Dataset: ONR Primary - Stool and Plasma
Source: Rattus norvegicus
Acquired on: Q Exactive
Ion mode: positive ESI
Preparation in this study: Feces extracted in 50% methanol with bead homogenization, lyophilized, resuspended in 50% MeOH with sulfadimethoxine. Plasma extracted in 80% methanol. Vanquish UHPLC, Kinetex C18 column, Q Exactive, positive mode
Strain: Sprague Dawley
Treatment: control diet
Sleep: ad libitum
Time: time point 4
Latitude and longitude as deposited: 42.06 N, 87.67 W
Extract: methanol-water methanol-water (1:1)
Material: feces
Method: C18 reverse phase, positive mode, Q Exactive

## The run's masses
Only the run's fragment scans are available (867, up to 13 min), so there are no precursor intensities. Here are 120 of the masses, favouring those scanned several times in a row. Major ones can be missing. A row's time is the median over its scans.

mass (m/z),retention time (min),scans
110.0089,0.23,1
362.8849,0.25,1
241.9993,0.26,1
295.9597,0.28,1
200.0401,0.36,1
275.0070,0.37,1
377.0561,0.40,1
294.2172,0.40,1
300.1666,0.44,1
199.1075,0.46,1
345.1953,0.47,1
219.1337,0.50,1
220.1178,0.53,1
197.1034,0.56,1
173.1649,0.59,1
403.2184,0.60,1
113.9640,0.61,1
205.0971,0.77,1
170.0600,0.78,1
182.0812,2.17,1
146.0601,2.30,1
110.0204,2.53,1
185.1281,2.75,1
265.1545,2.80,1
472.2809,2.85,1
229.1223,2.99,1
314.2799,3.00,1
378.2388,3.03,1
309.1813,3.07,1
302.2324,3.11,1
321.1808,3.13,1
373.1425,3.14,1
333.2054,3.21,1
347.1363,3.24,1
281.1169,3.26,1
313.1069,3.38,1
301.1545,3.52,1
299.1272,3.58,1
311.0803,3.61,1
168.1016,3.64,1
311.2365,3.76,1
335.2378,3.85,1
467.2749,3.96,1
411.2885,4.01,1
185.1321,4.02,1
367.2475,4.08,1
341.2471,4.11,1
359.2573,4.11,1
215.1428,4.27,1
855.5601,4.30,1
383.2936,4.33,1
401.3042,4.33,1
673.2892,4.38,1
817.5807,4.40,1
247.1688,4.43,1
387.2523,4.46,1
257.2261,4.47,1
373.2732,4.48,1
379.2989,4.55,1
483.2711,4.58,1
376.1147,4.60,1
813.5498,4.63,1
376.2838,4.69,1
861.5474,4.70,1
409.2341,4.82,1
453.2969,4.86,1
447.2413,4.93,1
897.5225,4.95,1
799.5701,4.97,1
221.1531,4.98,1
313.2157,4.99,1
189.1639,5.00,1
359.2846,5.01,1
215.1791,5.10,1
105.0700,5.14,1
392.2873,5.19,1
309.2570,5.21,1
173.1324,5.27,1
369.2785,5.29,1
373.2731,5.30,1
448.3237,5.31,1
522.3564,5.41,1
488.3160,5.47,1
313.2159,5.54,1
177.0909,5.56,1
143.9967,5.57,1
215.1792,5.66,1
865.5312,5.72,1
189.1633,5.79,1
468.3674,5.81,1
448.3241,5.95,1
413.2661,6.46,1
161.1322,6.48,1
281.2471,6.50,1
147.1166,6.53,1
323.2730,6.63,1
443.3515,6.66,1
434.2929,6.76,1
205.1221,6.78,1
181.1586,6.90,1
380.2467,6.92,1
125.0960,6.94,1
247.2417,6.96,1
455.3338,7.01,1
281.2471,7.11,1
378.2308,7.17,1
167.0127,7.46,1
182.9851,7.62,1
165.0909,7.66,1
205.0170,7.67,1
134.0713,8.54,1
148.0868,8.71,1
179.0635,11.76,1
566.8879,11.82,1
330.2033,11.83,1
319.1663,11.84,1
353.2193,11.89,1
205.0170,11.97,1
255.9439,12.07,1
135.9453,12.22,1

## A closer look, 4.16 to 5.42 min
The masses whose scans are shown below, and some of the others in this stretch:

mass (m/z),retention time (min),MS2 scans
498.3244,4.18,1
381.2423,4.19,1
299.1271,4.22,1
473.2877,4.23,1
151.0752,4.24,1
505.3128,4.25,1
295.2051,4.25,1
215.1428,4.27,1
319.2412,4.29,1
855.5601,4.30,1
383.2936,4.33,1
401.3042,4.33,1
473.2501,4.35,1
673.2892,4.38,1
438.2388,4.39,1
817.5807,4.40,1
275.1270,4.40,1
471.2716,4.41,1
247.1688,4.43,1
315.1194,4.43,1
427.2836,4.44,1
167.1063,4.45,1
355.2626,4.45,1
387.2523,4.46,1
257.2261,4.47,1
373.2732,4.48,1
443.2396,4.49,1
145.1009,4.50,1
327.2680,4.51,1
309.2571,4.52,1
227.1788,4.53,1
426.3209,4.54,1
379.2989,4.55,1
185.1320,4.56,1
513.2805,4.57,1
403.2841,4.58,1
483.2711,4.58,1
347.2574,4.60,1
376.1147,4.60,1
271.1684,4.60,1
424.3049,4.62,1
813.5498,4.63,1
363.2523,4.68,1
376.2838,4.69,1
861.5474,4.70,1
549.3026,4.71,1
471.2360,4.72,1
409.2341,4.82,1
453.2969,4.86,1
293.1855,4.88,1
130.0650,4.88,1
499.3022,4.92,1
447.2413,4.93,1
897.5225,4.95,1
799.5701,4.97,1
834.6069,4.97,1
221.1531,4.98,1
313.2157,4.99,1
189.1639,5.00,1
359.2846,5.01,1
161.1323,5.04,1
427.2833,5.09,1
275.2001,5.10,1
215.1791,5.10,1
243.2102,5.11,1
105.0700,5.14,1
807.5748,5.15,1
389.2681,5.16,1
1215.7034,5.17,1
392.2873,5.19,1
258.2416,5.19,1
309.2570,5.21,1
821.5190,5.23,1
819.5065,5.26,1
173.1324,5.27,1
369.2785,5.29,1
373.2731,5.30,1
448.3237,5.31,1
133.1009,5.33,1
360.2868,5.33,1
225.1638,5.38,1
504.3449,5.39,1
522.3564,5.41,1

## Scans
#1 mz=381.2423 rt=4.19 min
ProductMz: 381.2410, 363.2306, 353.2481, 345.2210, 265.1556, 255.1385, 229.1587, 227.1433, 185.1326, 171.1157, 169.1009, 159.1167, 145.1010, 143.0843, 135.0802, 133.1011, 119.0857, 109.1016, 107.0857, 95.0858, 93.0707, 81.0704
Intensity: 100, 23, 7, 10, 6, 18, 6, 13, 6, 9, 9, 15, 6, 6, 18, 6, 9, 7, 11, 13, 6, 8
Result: Ion formula C25H33O3+; adduct and structure open.
Assigned peaks:
  m/z 81.0704 C6H9+
  m/z 93.0707 C7H9+
  m/z 95.0858 C7H11+
  m/z 107.0857 C8H11+
  m/z 109.1016 C8H13+
  m/z 119.0857 C9H11+
  m/z 133.1011 C10H13+
  m/z 135.0802 C9H11O+
  m/z 145.1010 C11H13+
  m/z 159.1167 C12H15+
  m/z 169.1009 C13H13+
  m/z 185.1326 C14H17+
  m/z 227.1433 C16H19O+
  m/z 229.1587 C16H21O+
  m/z 255.1385 C17H19O2+
  m/z 345.2210 C25H29O+ (loss of 2 H2O)
  m/z 353.2481 C24H33O2+ (loss of CO)
  m/z 381.2410 precursor

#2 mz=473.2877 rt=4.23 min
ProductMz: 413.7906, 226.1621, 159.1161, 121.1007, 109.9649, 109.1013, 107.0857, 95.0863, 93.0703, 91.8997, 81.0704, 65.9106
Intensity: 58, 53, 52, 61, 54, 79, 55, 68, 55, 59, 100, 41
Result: Ion formula probably C26H42NaO6+. This scan alone may not settle the call.
Assigned peaks:
  m/z 81.0704 C6H9+
  m/z 93.0703 C7H9+
  m/z 95.0863 C7H11+
  m/z 107.0857 C8H11+
  m/z 109.1013 C8H13+
  m/z 121.1007 C9H13+
  m/z 159.1161 C12H15+

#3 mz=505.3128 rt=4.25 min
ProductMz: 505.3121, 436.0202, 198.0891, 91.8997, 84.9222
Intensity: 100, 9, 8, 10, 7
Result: Ion formula probably C27H46NaO7+. This scan alone may not settle the call.

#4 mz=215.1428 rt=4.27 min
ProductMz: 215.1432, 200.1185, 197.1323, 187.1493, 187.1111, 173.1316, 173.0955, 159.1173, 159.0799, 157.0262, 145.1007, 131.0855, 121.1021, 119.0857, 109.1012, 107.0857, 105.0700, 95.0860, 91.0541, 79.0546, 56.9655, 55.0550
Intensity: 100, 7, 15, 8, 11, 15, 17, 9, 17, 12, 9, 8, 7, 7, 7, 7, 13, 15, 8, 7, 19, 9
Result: Ion formula C15H19O+; adduct and structure open.
Assigned peaks:
  m/z 55.0550 C4H7+
  m/z 79.0546 C6H7+
  m/z 91.0541 C7H7+
  m/z 95.0860 C7H11+
  m/z 105.0700 C8H9+
  m/z 107.0857 C8H11+
  m/z 109.1012 C8H13+
  m/z 119.0857 C9H11+ (loss of C6H8O)
  m/z 121.1021 C9H13+ (loss of C6H6O)
  m/z 131.0855 C10H11+ (loss of C5H8O)
  m/z 145.1007 C11H13+ (loss of C4H6O)
  m/z 159.0799 C11H11O+ (loss of C4H8)
  m/z 159.1173 C12H15+ (loss of C3H4O)
  m/z 173.0955 C12H13O+ (loss of C3H6)
  m/z 187.1111 C13H15O+ (loss of C2H4)
  m/z 187.1493 C14H19+ (loss of CO)
  m/z 197.1323 C15H17+ (loss of H2O)
  m/z 215.1432 precursor
Ranked candidates for C15H20O2 [M+H-H2O]+:
  C=C1C(=O)OC2CC3(C)CCCC(=C)C3CC12: 0.18
  not listed: 0.82

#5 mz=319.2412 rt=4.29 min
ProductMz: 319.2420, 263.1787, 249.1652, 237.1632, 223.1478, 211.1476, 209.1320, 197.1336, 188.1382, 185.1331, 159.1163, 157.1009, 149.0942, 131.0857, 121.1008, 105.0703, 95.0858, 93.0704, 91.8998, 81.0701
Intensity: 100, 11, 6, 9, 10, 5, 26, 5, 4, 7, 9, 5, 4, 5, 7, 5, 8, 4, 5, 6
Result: Ion formula probably C24H31+.
Assigned peaks:
  m/z 81.0701 C6H9+
  m/z 93.0704 C7H9+
  m/z 95.0858 C7H11+
  m/z 105.0703 C8H9+
  m/z 121.1008 C9H13+
  m/z 131.0857 C10H11+
  m/z 157.1009 C12H13+
  m/z 159.1163 C12H15+
  m/z 185.1331 C14H17+
  m/z 197.1336 C15H17+
  m/z 209.1320 C16H17+
  m/z 211.1476 C16H19+
  m/z 223.1478 C17H19+ (loss of C7H12)
  m/z 237.1632 C18H21+ (loss of C6H10)
  m/z 319.2420 precursor

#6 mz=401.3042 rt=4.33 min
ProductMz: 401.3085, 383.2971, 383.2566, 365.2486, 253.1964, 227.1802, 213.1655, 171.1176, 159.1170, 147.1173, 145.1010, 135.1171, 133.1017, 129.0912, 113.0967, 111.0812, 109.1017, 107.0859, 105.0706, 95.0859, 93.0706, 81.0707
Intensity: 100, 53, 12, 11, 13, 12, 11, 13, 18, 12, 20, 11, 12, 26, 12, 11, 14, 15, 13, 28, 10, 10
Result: Low-mass fragments fit 171.1176 C13H15+, 159.1170 C12H15+, 147.1173 C11H15+, 145.1010 C11H13+, 135.1171 C10H15+, 133.1017 C10H13+, 129.0912 C7H13O2+, 113.0967 C7H13O+, 111.0812 C7H11O+, 109.1017 C8H13+, 107.0859 C8H11+, 95.0859 C7H11+, 93.0706 C7H9+. Formula: undetermined. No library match.

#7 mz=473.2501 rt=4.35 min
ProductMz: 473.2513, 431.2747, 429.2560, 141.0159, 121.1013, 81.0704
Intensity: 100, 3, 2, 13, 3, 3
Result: Likely formula C25H38O7 ([M+Na]+, ion C25H38NaO7+).
Assigned peaks:
  m/z 81.0704 C6H9+
  m/z 121.1013 C9H13+
  m/z 141.0159 C4H6NaO4+
  m/z 473.2513 precursor

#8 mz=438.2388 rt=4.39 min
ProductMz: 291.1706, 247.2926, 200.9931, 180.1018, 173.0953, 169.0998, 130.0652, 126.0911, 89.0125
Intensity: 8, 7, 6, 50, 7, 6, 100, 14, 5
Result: Ion formula probably C25H32N3O4+.
Assigned peaks:
  m/z 126.0911 C7H12NO+
  m/z 130.0652 C9H8N+
  m/z 180.1018 C10H14NO2+
  m/z 291.1706 C16H23N2O3+

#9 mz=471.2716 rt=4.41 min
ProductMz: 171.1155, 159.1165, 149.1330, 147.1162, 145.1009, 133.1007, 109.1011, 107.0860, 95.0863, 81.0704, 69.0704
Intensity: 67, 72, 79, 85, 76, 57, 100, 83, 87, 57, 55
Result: Likely formula C26H40O6 ([M+Na]+, ion C26H40NaO6+).
Assigned peaks:
  m/z 69.0704 C5H9+
  m/z 81.0704 C6H9+
  m/z 95.0863 C7H11+
  m/z 107.0860 C8H11+
  m/z 109.1011 C8H13+
  m/z 133.1007 C10H13+
  m/z 145.1009 C11H13+
  m/z 147.1162 C11H15+
  m/z 149.1330 C11H17+
  m/z 159.1165 C12H15+
Ranked candidates for C26H40O6 [M+Na]+:
  CC(CCC(=O)O)C1CCC2C3CCC4CC(OC=O)CCC4(C)C3CC(OC=O)C12C: 0.14
  CC(CCC(=O)O)C1CCC2C3C(OC=O)CC4CC(OC=O)CCC4(C)C3CCC12C: 0.04
  COC1OC2CC(C)(O)C(CCC(C)=CC(O)C3OC(=O)C=C3C)C3(C)CCCC1(C)C23: 0.03
  not listed: 0.79

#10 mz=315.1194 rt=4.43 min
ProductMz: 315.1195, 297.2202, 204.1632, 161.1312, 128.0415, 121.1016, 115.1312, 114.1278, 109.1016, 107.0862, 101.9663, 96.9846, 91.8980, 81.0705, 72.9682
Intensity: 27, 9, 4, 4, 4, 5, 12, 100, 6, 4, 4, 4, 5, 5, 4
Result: Low-mass fragments fit 114.1278 C7H16N+, 109.1016 C8H13+. Formula candidates: C14H23N2O2S2+, score 0.09. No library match.

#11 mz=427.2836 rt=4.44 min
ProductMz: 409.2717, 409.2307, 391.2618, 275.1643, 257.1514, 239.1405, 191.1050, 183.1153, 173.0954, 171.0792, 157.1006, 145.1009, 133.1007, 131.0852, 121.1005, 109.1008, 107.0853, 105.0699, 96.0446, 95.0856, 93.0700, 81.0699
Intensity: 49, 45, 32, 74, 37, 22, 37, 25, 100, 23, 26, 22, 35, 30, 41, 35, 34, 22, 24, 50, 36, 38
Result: Ion formula C27H39O4+; adduct and structure open.
Assigned peaks:
  m/z 81.0699 C6H9+
  m/z 93.0700 C7H9+
  m/z 95.0856 C7H11+
  m/z 105.0699 C8H9+
  m/z 107.0853 C8H11+
  m/z 109.1008 C8H13+
  m/z 121.1005 C9H13+
  m/z 131.0852 C10H11+
  m/z 133.1007 C10H13+
  m/z 145.1009 C11H13+
  m/z 157.1006 C12H13+
  m/z 173.0954 C12H13O+
  m/z 275.1643 C17H23O3+

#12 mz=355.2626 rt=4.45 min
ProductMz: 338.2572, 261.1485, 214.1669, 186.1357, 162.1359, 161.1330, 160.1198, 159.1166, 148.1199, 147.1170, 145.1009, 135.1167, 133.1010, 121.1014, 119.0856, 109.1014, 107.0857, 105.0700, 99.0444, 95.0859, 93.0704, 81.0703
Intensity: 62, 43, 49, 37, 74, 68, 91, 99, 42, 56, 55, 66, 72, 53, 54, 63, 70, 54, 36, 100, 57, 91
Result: Ion formula probably C24H35O2+.
Assigned peaks:
  m/z 81.0703 C6H9+
  m/z 93.0704 C7H9+
  m/z 95.0859 C7H11+
  m/z 99.0444 C5H7O2+
  m/z 105.0700 C8H9+
  m/z 107.0857 C8H11+
  m/z 109.1014 C8H13+
  m/z 119.0856 C9H11+
  m/z 121.1014 C9H13+
  m/z 133.1010 C10H13+
  m/z 135.1167 C10H15+
  m/z 145.1009 C11H13+
  m/z 147.1170 C11H15+
  m/z 159.1166 C12H15+
  m/z 161.1330 C12H17+

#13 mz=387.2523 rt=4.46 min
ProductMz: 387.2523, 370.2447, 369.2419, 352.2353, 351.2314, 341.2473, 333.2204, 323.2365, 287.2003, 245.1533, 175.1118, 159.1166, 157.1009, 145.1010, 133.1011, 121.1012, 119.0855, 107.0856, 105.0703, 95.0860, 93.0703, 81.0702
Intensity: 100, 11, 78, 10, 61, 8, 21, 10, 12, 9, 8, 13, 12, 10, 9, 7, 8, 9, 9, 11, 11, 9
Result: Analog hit: 3alpha,6beta,7beta,12alpha-Tetrahydroxy-5beta-cholan-24-oic Acid | CC(CCC(=O)O)C1CCC2C3C(O)C(O)C4CC(O)CCC4(C)C3CC(O)C12C | [M+H-2H2O]+ | delta -2.0157 | -H2. Ion formula C24H35O4+. The scaffold is a hypothesis.
Assigned peaks:
  m/z 93.0703 C7H9+
  m/z 95.0860 C7H11+
  m/z 105.0703 C8H9+
  m/z 107.0856 C8H11+
  m/z 119.0855 C9H11+
  m/z 133.1011 C10H13+
  m/z 145.1010 C11H13+
  m/z 157.1009 C12H13+
  m/z 159.1166 C12H15+
  m/z 175.1118 C12H15O+
  m/z 245.1533 C16H21O2+
  m/z 323.2365 C23H31O+ (loss of CH2O2 + H2O)
  m/z 333.2204 C24H29O+ (loss of 3 H2O)
  m/z 351.2314 C24H31O2+ (loss of 2 H2O)
  m/z 369.2419 C24H33O3+ (loss of H2O)
  m/z 387.2523 precursor

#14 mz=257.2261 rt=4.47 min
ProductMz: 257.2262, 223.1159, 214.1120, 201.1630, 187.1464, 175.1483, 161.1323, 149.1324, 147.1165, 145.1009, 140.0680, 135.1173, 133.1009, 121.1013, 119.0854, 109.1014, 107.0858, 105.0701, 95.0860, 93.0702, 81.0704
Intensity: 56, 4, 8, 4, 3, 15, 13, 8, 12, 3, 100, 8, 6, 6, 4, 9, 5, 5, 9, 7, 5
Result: Ion formula C19H29+; adduct and structure open.

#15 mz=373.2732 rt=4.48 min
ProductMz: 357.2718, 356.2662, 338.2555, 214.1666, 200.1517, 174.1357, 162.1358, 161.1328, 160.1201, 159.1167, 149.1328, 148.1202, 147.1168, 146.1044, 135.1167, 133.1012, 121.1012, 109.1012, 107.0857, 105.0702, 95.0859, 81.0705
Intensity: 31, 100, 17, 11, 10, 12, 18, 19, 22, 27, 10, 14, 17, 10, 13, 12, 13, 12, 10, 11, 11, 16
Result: Ion formula probably C24H37O3+. Much of the strong signal is not assigned to this ion.

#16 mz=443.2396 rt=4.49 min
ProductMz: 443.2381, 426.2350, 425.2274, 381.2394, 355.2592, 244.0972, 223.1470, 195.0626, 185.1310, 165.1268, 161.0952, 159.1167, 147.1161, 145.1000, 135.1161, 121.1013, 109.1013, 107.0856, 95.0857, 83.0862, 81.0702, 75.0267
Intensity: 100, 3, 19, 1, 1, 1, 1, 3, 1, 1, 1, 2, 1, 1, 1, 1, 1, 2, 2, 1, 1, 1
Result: Low-mass fragments fit 159.1167 C12H15+, 109.1013 C8H13+, 107.0856 C8H11+, 95.0857 C7H11+, 81.0702 C6H9+. Formula candidates: C21H35N2O8+, score 0.16. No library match.

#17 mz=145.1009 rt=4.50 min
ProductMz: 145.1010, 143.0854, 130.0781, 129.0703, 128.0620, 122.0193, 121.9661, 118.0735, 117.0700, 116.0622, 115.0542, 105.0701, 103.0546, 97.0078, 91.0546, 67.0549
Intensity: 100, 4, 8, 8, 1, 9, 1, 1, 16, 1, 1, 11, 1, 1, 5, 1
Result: Ion formula C11H13+; adduct and structure open.
Assigned peaks:
  m/z 67.0549 C5H7+ (loss of C6H6)
  m/z 91.0546 C7H7+ (loss of C4H6)
  m/z 103.0546 C8H7+ (loss of C3H6)
  m/z 105.0701 C8H9+ (loss of C3H4)
  m/z 115.0542 C9H7+ (loss of C2H6)
  m/z 117.0700 C9H9+ (loss of C2H4)
  m/z 129.0703 C10H9+ (loss of CH4)
  m/z 130.0781 C10H10+•
  m/z 145.1010 precursor
Ranked candidates for C11H14O [M+H-H2O]+:
  4-methyl-1,2,3,4-tetrahydronaphthalen-1-ol, CC1CCC(O)c2ccccc21: 0.04
  1-methyl-3,4-dihydro-2H-naphthalen-1-ol, CC1(O)CCCc2ccccc21: 0.04
  2,2-dimethyl-1,3-dihydroinden-1-ol, CC1(C)Cc2ccccc2C1O: 0.03
  not listed: 0.89

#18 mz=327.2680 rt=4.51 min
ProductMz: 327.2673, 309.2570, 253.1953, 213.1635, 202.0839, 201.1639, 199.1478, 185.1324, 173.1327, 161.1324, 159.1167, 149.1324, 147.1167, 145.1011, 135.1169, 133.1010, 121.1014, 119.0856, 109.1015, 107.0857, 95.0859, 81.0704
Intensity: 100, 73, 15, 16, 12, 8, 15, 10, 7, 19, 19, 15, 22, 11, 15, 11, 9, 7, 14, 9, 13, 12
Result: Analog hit: Lithocholic acid | CC(CCC(=O)O)C1CCC2C3CCC4CC(O)CCC4(C)C3CCC12C | [M+H-2H2O]+ | delta -14.0157 | -CH2. Ion formula C23H35O+. The scaffold is a hypothesis.
Assigned peaks:
  m/z 81.0704 C6H9+
  m/z 95.0859 C7H11+
  m/z 107.0857 C8H11+
  m/z 109.1015 C8H13+
  m/z 119.0856 C9H11+
  m/z 121.1014 C9H13+
  m/z 133.1010 C10H13+
  m/z 135.1169 C10H15+
  m/z 145.1011 C11H13+
  m/z 147.1167 C11H15+
  m/z 149.1324 C11H17+
  m/z 159.1167 C12H15+
  m/z 161.1324 C12H17+
  m/z 173.1327 C13H17+
  m/z 185.1324 C14H17+
  m/z 199.1478 C15H19+
  m/z 201.1639 C15H21+
  m/z 213.1635 C16H21+
  m/z 253.1953 C19H25+ (loss of C4H10O)
  m/z 309.2570 C23H33+ (loss of H2O)
  m/z 327.2673 precursor

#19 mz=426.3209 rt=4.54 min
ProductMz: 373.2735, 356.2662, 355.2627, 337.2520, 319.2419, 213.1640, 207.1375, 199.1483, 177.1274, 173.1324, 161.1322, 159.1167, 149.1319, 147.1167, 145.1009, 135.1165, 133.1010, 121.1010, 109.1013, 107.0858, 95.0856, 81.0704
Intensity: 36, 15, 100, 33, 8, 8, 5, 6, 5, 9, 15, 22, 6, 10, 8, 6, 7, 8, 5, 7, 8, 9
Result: [M+NH4]+ of C24H40O5. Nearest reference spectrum cholic acid, CC(CCC(=O)O)C1CCC2C3C(O)CC4CC(O)CCC4(C)C3CC(O)C12C; the fit is partial, so an isomer is as likely. Belongs to Lipids and lipid-like molecules / Steroids and steroid derivatives.
Assigned peaks:
  m/z 81.0704 C6H9+
  m/z 95.0856 C7H11+
  m/z 107.0858 C8H11+
  m/z 109.1013 C8H13+
  m/z 121.1010 C9H13+
  m/z 133.1010 C10H13+
  m/z 135.1165 C10H15+
  m/z 145.1009 C11H13+
  m/z 147.1167 C11H15+
  m/z 149.1319 C11H17+
  m/z 159.1167 C12H15+
  m/z 161.1322 C12H17+
  m/z 173.1324 C13H17+
  m/z 199.1483 C15H19+
  m/z 207.1375 C13H19O2+
  m/z 213.1640 C16H21+
  m/z 337.2520 C24H33O+
  m/z 355.2627 C24H35O2+
  m/z 373.2735 C24H37O3+ (loss of 2 H2O + NH3)

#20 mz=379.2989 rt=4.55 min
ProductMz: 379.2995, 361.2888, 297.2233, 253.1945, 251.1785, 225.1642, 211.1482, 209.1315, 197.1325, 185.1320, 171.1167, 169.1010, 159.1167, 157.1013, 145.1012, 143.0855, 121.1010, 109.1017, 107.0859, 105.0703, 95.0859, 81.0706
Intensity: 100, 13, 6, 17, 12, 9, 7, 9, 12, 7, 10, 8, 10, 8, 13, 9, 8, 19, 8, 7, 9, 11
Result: Ion formula C27H39O+; adduct and structure open. Class: Steroids and steroid derivatives.
Assigned peaks:
  m/z 81.0706 C6H9+
  m/z 95.0859 C7H11+
  m/z 105.0703 C8H9+
  m/z 107.0859 C8H11+
  m/z 109.1017 C8H13+
  m/z 121.1010 C9H13+
  m/z 143.0855 C11H11+
  m/z 145.1012 C11H13+
  m/z 157.1013 C12H13+
  m/z 159.1167 C12H15+
  m/z 169.1010 C13H13+
  m/z 171.1167 C13H15+
  m/z 185.1320 C14H17+
  m/z 197.1325 C15H17+
  m/z 211.1482 C16H19+
  m/z 225.1642 C17H21+
  m/z 253.1945 C19H25+
  m/z 361.2888 C27H37+ (loss of H2O)
  m/z 379.2995 precursor

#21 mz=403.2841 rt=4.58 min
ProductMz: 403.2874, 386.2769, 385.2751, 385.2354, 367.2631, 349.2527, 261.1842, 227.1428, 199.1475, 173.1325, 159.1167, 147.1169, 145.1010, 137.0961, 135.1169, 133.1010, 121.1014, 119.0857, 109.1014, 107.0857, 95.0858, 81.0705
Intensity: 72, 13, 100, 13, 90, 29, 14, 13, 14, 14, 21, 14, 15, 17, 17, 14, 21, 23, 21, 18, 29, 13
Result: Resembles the [M+H-H2O]+ spectrum of a known compound (CC(CCC(=O)O)C1CCC2C3CC(=O)C4CC(O)CCC4(C)C3CCC12C, m/z 373.2737); the precursor differs by +CH2O. That gives C25H39O4+. The scaffold is a hypothesis.
Assigned peaks:
  m/z 95.0858 C7H11+
  m/z 107.0857 C8H11+
  m/z 109.1014 C8H13+
  m/z 119.0857 C9H11+
  m/z 121.1014 C9H13+
  m/z 133.1010 C10H13+
  m/z 135.1169 C10H15+
  m/z 137.0961 C9H13O+
  m/z 145.1010 C11H13+
  m/z 147.1169 C11H15+
  m/z 159.1167 C12H15+
  m/z 173.1325 C13H17+
  m/z 199.1475 C15H19+
  m/z 227.1428 C16H19O+
  m/z 261.1842 C17H25O2+
  m/z 349.2527 C25H33O+ (loss of 3 H2O)
  m/z 367.2631 C25H35O2+ (loss of 2 H2O)
  m/z 385.2751 C25H37O3+ (loss of H2O)
  m/z 403.2874 precursor

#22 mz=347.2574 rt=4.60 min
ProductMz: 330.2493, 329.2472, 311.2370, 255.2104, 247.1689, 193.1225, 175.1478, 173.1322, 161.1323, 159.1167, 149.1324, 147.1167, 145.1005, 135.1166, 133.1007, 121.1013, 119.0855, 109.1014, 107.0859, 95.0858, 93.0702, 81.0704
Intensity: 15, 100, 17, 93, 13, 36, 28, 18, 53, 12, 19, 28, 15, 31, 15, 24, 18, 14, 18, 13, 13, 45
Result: Ion formula C22H35O3+; adduct and structure open. Class: Steroids and steroid derivatives.
Assigned peaks:
  m/z 81.0704 C6H9+
  m/z 93.0702 C7H9+
  m/z 95.0858 C7H11+
  m/z 107.0859 C8H11+
  m/z 109.1014 C8H13+
  m/z 119.0855 C9H11+
  m/z 121.1013 C9H13+
  m/z 133.1007 C10H13+
  m/z 135.1166 C10H15+
  m/z 145.1005 C11H13+
  m/z 147.1167 C11H15+
  m/z 149.1324 C11H17+
  m/z 159.1167 C12H15+
  m/z 161.1323 C12H17+
  m/z 173.1322 C13H17+
  m/z 175.1478 C13H19+
  m/z 193.1225 C12H17O2+
  m/z 247.1689 C16H23O2+
  m/z 255.2104 C19H27+ (loss of C3H8O3)
  m/z 311.2370 C22H31O+ (loss of 2 H2O)
  m/z 329.2472 C22H33O2+ (loss of H2O)
Ranked candidates:
  CC1C(=O)OC2CC3C4CCC5CC(O)CCC5(C)C4CCC3(C)C21 as [M+H]+: 0.13
  Dinordeoxycholic acid, CC(C(=O)O)C1CCC2C3CCC4CC(O)CCC4(C)C3CC(O)C12C as [M+H-H2O]+: 0.06
  Bis-nor-chenodeoxycholic-acid, CC(C(=O)O)C1CCC2C3C(O)CC4CC(O)CCC4(C)C3CCC12C as [M+H-H2O]+: 0.04
  not listed: 0.77

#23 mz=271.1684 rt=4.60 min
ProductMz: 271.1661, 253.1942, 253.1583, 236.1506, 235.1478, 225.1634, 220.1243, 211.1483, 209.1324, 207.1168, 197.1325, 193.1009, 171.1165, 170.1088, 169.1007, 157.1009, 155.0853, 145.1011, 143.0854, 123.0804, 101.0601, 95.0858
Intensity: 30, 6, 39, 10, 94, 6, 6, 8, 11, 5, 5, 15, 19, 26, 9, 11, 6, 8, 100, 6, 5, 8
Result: Ion formula C18H23O2+; adduct and structure open.
Assigned peaks:
  m/z 95.0858 C7H11+
  m/z 101.0601 C5H9O2+
  m/z 123.0804 C8H11O+
  m/z 143.0854 C11H11+
  m/z 145.1011 C11H13+
  m/z 155.0853 C12H11+
  m/z 157.1009 C12H13+
  m/z 169.1007 C13H13+
  m/z 170.1088 C13H14+•
  m/z 171.1165 C13H15+
  m/z 193.1009 C15H13+
  m/z 197.1325 C15H17+ (loss of C3H6O2)
  m/z 207.1168 C16H15+
  m/z 209.1324 C16H17+ (loss of C2H6O2)
  m/z 211.1483 C16H19+ (loss of C2H4O2)
  m/z 225.1634 C17H21+ (loss of CH2O2)
  m/z 235.1478 C18H19+ (loss of 2 H2O)
  m/z 253.1583 C18H21O+ (loss of H2O)

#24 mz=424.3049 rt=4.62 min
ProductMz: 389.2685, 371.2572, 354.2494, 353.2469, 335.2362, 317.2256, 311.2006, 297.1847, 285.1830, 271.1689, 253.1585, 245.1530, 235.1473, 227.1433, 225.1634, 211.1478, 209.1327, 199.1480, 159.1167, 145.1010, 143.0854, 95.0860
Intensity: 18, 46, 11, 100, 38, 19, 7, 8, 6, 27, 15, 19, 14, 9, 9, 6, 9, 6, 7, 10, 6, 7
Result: Tentatively 7-Ketodeoxycholic acid, CC(CCC(=O)O)C1CCC2C3C(=O)CC4CC(O)CCC4(C)C3CC(O)C12C (C24H38O5, [M+NH4]+). Class: Steroids and steroid derivatives.
Assigned peaks:
  m/z 95.0860 C7H11+
  m/z 143.0854 C11H11+
  m/z 145.1010 C11H13+
  m/z 159.1167 C12H15+
  m/z 199.1480 C15H19+
  m/z 209.1327 C16H17+
  m/z 211.1478 C16H19+
  m/z 225.1634 C17H21+
  m/z 227.1433 C16H19O+
  m/z 311.2006 C21H27O2+
  m/z 335.2362 C24H31O+
  m/z 353.2469 C24H33O2+
  m/z 371.2572 C24H35O3+ (loss of 2 H2O + NH3)
  m/z 389.2685 C24H37O4+ (loss of H2O + NH3)
Ranked candidates for C24H38O5 [M+NH4]+:
  7-Ketodeoxycholic acid, CC(CCC(=O)O)C1CCC2C3C(=O)CC4CC(O)CCC4(C)C3CC(O)C12C: 0.66
  not listed: 0.34

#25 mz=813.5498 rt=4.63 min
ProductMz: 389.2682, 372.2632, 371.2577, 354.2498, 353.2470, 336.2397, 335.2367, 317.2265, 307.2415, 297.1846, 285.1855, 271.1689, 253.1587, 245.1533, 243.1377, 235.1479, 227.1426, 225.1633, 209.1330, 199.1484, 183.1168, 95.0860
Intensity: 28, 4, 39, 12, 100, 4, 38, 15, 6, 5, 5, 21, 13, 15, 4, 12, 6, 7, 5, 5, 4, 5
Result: Appears at about the same time as scan 24, and together they fit one molecule, C24H38O5, as [M+NH4]+ there and [2M+H]+ here. The ion is then C48H77O10+.
Assigned peaks:
  m/z 95.0860 C7H11+
  m/z 199.1484 C15H19+
  m/z 209.1330 C16H17+
  m/z 225.1633 C17H21+
  m/z 227.1426 C16H19O+
  m/z 235.1479 C18H19+
  m/z 245.1533 C16H21O2+
  m/z 253.1587 C18H21O+
  m/z 271.1689 C18H23O2+
  m/z 285.1855 C19H25O2+
  m/z 297.1846 C20H25O2+
  m/z 307.2415 C23H31+
  m/z 317.2265 C24H29+
  m/z 335.2367 C24H31O+
  m/z 353.2470 C24H33O2+
  m/z 371.2577 C24H35O3+
  m/z 389.2682 C24H37O4+

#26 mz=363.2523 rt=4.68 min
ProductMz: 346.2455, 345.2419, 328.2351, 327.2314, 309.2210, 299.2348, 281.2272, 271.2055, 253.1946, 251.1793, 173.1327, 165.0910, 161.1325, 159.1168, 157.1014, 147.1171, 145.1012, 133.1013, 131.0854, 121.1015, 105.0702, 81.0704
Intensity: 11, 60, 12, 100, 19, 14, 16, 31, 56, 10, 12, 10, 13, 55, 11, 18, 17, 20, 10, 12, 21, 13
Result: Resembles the [M+H-H2O]+ spectrum of aphidicolin (CC1(CO)C(O)CCC2(C)C1CCC1CC3CC12CCC3(O)CO, m/z 321.2424); the precursor differs by +C2H2O. Ion formula C22H35O4+. The link is tentative.
Assigned peaks:
  m/z 81.0704 C6H9+
  m/z 105.0702 C8H9+
  m/z 121.1015 C9H13+
  m/z 131.0854 C10H11+
  m/z 133.1013 C10H13+
  m/z 145.1012 C11H13+
  m/z 147.1171 C11H15+
  m/z 157.1014 C12H13+
  m/z 159.1168 C12H15+
  m/z 161.1325 C12H17+
  m/z 173.1327 C13H17+
  m/z 309.2210 C22H29O+ (loss of 3 H2O)
  m/z 327.2314 C22H31O2+ (loss of 2 H2O)
  m/z 345.2419 C22H33O3+ (loss of H2O)

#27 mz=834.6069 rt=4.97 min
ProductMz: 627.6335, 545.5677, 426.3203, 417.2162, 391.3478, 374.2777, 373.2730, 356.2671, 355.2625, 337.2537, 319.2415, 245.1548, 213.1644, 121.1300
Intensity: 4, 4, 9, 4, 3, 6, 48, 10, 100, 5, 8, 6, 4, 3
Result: Ion formula C48H84NO10+; adduct and structure open.
Assigned peaks:
  m/z 213.1644 C16H21+
  m/z 245.1548 C16H21O2+
  m/z 319.2415 C24H31+
  m/z 337.2537 C24H33O+
  m/z 355.2625 C24H35O2+
  m/z 373.2730 C24H37O3+
  m/z 426.3203 C24H44NO5+
  m/z 545.5677 C38H73O+

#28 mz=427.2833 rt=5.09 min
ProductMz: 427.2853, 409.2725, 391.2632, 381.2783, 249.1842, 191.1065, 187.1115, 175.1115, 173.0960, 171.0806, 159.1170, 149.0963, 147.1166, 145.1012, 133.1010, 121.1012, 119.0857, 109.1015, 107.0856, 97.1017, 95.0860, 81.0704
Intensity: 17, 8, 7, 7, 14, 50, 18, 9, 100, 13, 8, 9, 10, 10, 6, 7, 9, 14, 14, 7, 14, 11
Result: Ion formula C27H39O4+; adduct and structure open. Class: Steroids and steroid derivatives.
Assigned peaks:
  m/z 81.0704 C6H9+
  m/z 95.0860 C7H11+
  m/z 97.1017 C7H13+
  m/z 107.0856 C8H11+
  m/z 109.1015 C8H13+
  m/z 119.0857 C9H11+
  m/z 121.1012 C9H13+
  m/z 133.1010 C10H13+
  m/z 145.1012 C11H13+
  m/z 147.1166 C11H15+
  m/z 149.0963 C10H13O+
  m/z 159.1170 C12H15+
  m/z 171.0806 C12H11O+
  m/z 173.0960 C12H13O+
  m/z 175.1115 C12H15O+
  m/z 187.1115 C13H15O+
  m/z 191.1065 C12H15O2+
  m/z 381.2783 C26H37O2+ (loss of CH2O2)
  m/z 391.2632 C27H35O2+ (loss of 2 H2O)
  m/z 427.2853 precursor

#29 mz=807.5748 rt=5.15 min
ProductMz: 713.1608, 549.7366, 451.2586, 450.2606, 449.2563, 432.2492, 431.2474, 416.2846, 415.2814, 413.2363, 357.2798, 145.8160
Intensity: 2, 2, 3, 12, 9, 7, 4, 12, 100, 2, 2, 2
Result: Ion formula C48H80NaO8+; adduct and structure open. Class: Steroids and steroid derivatives.
Assigned peaks:
  m/z 415.2814 C24H40NaO4+

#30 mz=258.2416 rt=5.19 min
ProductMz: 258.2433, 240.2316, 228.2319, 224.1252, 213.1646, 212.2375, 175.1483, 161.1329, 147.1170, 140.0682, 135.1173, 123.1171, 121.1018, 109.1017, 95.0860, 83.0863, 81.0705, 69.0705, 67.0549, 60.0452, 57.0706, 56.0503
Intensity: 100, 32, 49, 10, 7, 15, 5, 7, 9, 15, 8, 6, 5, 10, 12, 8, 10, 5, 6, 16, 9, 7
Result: Ion formula C15H32NO2+; adduct and structure open.
Assigned peaks:
  m/z 56.0503 C3H6N+
  m/z 57.0706 C4H9+
  m/z 60.0452 C2H6NO+
  m/z 67.0549 C5H7+
  m/z 69.0705 C5H9+
  m/z 81.0705 C6H9+
  m/z 83.0863 C6H11+
  m/z 95.0860 C7H11+
  m/z 109.1017 C8H13+
  m/z 121.1018 C9H13+
  m/z 123.1171 C9H15+
  m/z 135.1173 C10H15+
  m/z 212.2375 C14H30N+ (loss of CH2O2)
  m/z 228.2319 C14H30NO+ (loss of CH2O)
  m/z 240.2316 C15H30NO+ (loss of H2O)
  m/z 258.2433 precursor

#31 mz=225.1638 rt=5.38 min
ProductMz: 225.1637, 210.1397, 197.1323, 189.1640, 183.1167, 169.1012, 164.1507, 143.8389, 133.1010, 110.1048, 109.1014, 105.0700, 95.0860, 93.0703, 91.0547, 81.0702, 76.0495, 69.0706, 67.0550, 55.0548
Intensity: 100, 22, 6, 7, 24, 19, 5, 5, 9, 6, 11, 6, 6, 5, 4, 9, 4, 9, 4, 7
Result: Ion formula C17H21+; adduct and structure open.
Assigned peaks:
  m/z 55.0548 C4H7+
  m/z 67.0550 C5H7+
  m/z 69.0706 C5H9+
  m/z 81.0702 C6H9+
  m/z 91.0547 C7H7+
  m/z 93.0703 C7H9+
  m/z 95.0860 C7H11+
  m/z 105.0700 C8H9+
  m/z 109.1014 C8H13+
  m/z 133.1010 C10H13+ (loss of C7H8)
  m/z 169.1012 C13H13+ (loss of C4H8)
  m/z 183.1167 C14H15+ (loss of C3H6)
  m/z 197.1323 C15H17+ (loss of C2H4)
  m/z 210.1397 C16H18+•
  m/z 225.1637 precursor

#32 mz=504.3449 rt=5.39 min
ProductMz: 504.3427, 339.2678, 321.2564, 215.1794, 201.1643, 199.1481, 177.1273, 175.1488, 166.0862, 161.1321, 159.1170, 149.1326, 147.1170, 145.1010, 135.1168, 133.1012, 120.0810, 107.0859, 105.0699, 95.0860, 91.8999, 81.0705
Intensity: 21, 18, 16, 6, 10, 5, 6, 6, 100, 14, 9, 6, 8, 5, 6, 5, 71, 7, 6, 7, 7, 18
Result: Ion formula C33H46NO3+; adduct and structure open. Class: Steroids and steroid derivatives.
Assigned peaks:
  m/z 81.0705 C6H9+
  m/z 95.0860 C7H11+
  m/z 105.0699 C8H9+
  m/z 107.0859 C8H11+
  m/z 120.0810 C8H10N+
  m/z 133.1012 C10H13+
  m/z 135.1168 C10H15+
  m/z 145.1010 C11H13+
  m/z 147.1170 C11H15+
  m/z 149.1326 C11H17+
  m/z 159.1170 C12H15+
  m/z 161.1321 C12H17+
  m/z 166.0862 C9H12NO2+
  m/z 175.1488 C13H19+
  m/z 177.1273 C12H17O+
  m/z 199.1481 C15H19+
  m/z 201.1643 C15H21+
  m/z 215.1794 C16H23+
  m/z 339.2678 C24H35O+
  m/z 504.3427 precursor

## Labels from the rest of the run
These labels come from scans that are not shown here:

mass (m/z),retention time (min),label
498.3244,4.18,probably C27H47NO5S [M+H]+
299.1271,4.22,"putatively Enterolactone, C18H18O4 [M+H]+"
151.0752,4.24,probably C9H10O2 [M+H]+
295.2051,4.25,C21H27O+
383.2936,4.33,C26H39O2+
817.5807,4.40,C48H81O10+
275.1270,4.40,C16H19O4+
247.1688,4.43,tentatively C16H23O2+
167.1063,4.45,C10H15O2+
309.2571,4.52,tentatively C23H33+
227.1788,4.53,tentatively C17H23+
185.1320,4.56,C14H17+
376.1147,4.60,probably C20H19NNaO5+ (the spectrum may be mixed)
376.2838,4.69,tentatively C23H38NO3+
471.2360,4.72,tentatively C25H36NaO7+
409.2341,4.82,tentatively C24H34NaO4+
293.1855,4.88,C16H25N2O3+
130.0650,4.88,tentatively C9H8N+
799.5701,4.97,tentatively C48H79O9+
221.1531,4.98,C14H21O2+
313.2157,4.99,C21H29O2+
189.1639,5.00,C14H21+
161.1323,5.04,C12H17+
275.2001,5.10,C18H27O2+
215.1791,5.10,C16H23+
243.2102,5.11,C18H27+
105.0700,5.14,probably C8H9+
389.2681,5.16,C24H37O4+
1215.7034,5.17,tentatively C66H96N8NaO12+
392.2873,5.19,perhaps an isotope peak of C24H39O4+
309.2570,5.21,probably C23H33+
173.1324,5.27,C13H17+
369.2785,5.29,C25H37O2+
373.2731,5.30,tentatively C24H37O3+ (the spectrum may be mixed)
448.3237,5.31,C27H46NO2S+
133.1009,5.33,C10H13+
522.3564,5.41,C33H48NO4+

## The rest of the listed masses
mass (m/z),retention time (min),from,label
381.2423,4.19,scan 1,C25H33O3+
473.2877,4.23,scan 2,tentatively C26H42NaO6+
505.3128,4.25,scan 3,tentatively C27H46NaO7+
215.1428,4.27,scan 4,C15H19O+
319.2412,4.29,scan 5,tentatively C24H31+
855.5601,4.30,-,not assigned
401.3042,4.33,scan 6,not assigned
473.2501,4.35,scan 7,probably C25H38O7 [M+Na]+
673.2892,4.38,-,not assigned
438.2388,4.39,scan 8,tentatively C25H32N3O4+
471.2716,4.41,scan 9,probably C26H40O6 [M+Na]+
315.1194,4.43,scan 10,not assigned
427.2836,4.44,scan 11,C27H39O4+
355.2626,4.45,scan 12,tentatively C24H35O2+
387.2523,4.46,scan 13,C24H35O4+
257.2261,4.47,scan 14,probably C19H29+
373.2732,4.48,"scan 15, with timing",probably [M+H-2H2O]+ of the molecule that gives 426.3209 (tentatively cholic acid or an isomer)
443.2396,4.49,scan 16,not assigned
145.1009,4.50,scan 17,C11H13+
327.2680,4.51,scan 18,C23H35O+
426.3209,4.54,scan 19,"tentatively cholic acid or an isomer, C24H40O5 [M+NH4]+"
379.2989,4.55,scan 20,C27H39O+
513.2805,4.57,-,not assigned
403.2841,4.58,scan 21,C25H39O4+
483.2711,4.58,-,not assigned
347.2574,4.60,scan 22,C22H35O3+
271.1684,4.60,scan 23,C18H23O2+
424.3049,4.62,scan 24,"tentatively 7-Ketodeoxycholic acid, C24H38O5 [M+NH4]+"
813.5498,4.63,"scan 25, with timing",probably [2M+H]+ of the molecule that gives 424.3049 (tentatively 7-Ketodeoxycholic acid)
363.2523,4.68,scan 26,C22H35O4+
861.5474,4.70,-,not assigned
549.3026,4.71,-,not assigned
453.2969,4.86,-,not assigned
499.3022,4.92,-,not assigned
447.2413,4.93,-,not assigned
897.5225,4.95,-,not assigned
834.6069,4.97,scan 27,C48H84NO10+
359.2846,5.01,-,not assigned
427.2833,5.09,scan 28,C27H39O4+
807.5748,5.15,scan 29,C48H80NaO8+
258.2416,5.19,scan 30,C15H32NO2+
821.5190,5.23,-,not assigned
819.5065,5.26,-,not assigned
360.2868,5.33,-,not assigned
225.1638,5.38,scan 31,C17H21+
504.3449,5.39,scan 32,C33H46NO3+

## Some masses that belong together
- At 4.54 min, 2 masses probably come from one molecule, tentatively cholic acid or an isomer (C24H40O5): 426.3209 [M+NH4]+ and 373.2732 [M+H-2H2O]+.
- At 4.62 min, 2 masses probably come from one molecule, tentatively 7-Ketodeoxycholic acid (C24H38O5): 424.3049 [M+NH4]+ and 813.5498 [2M+H]+.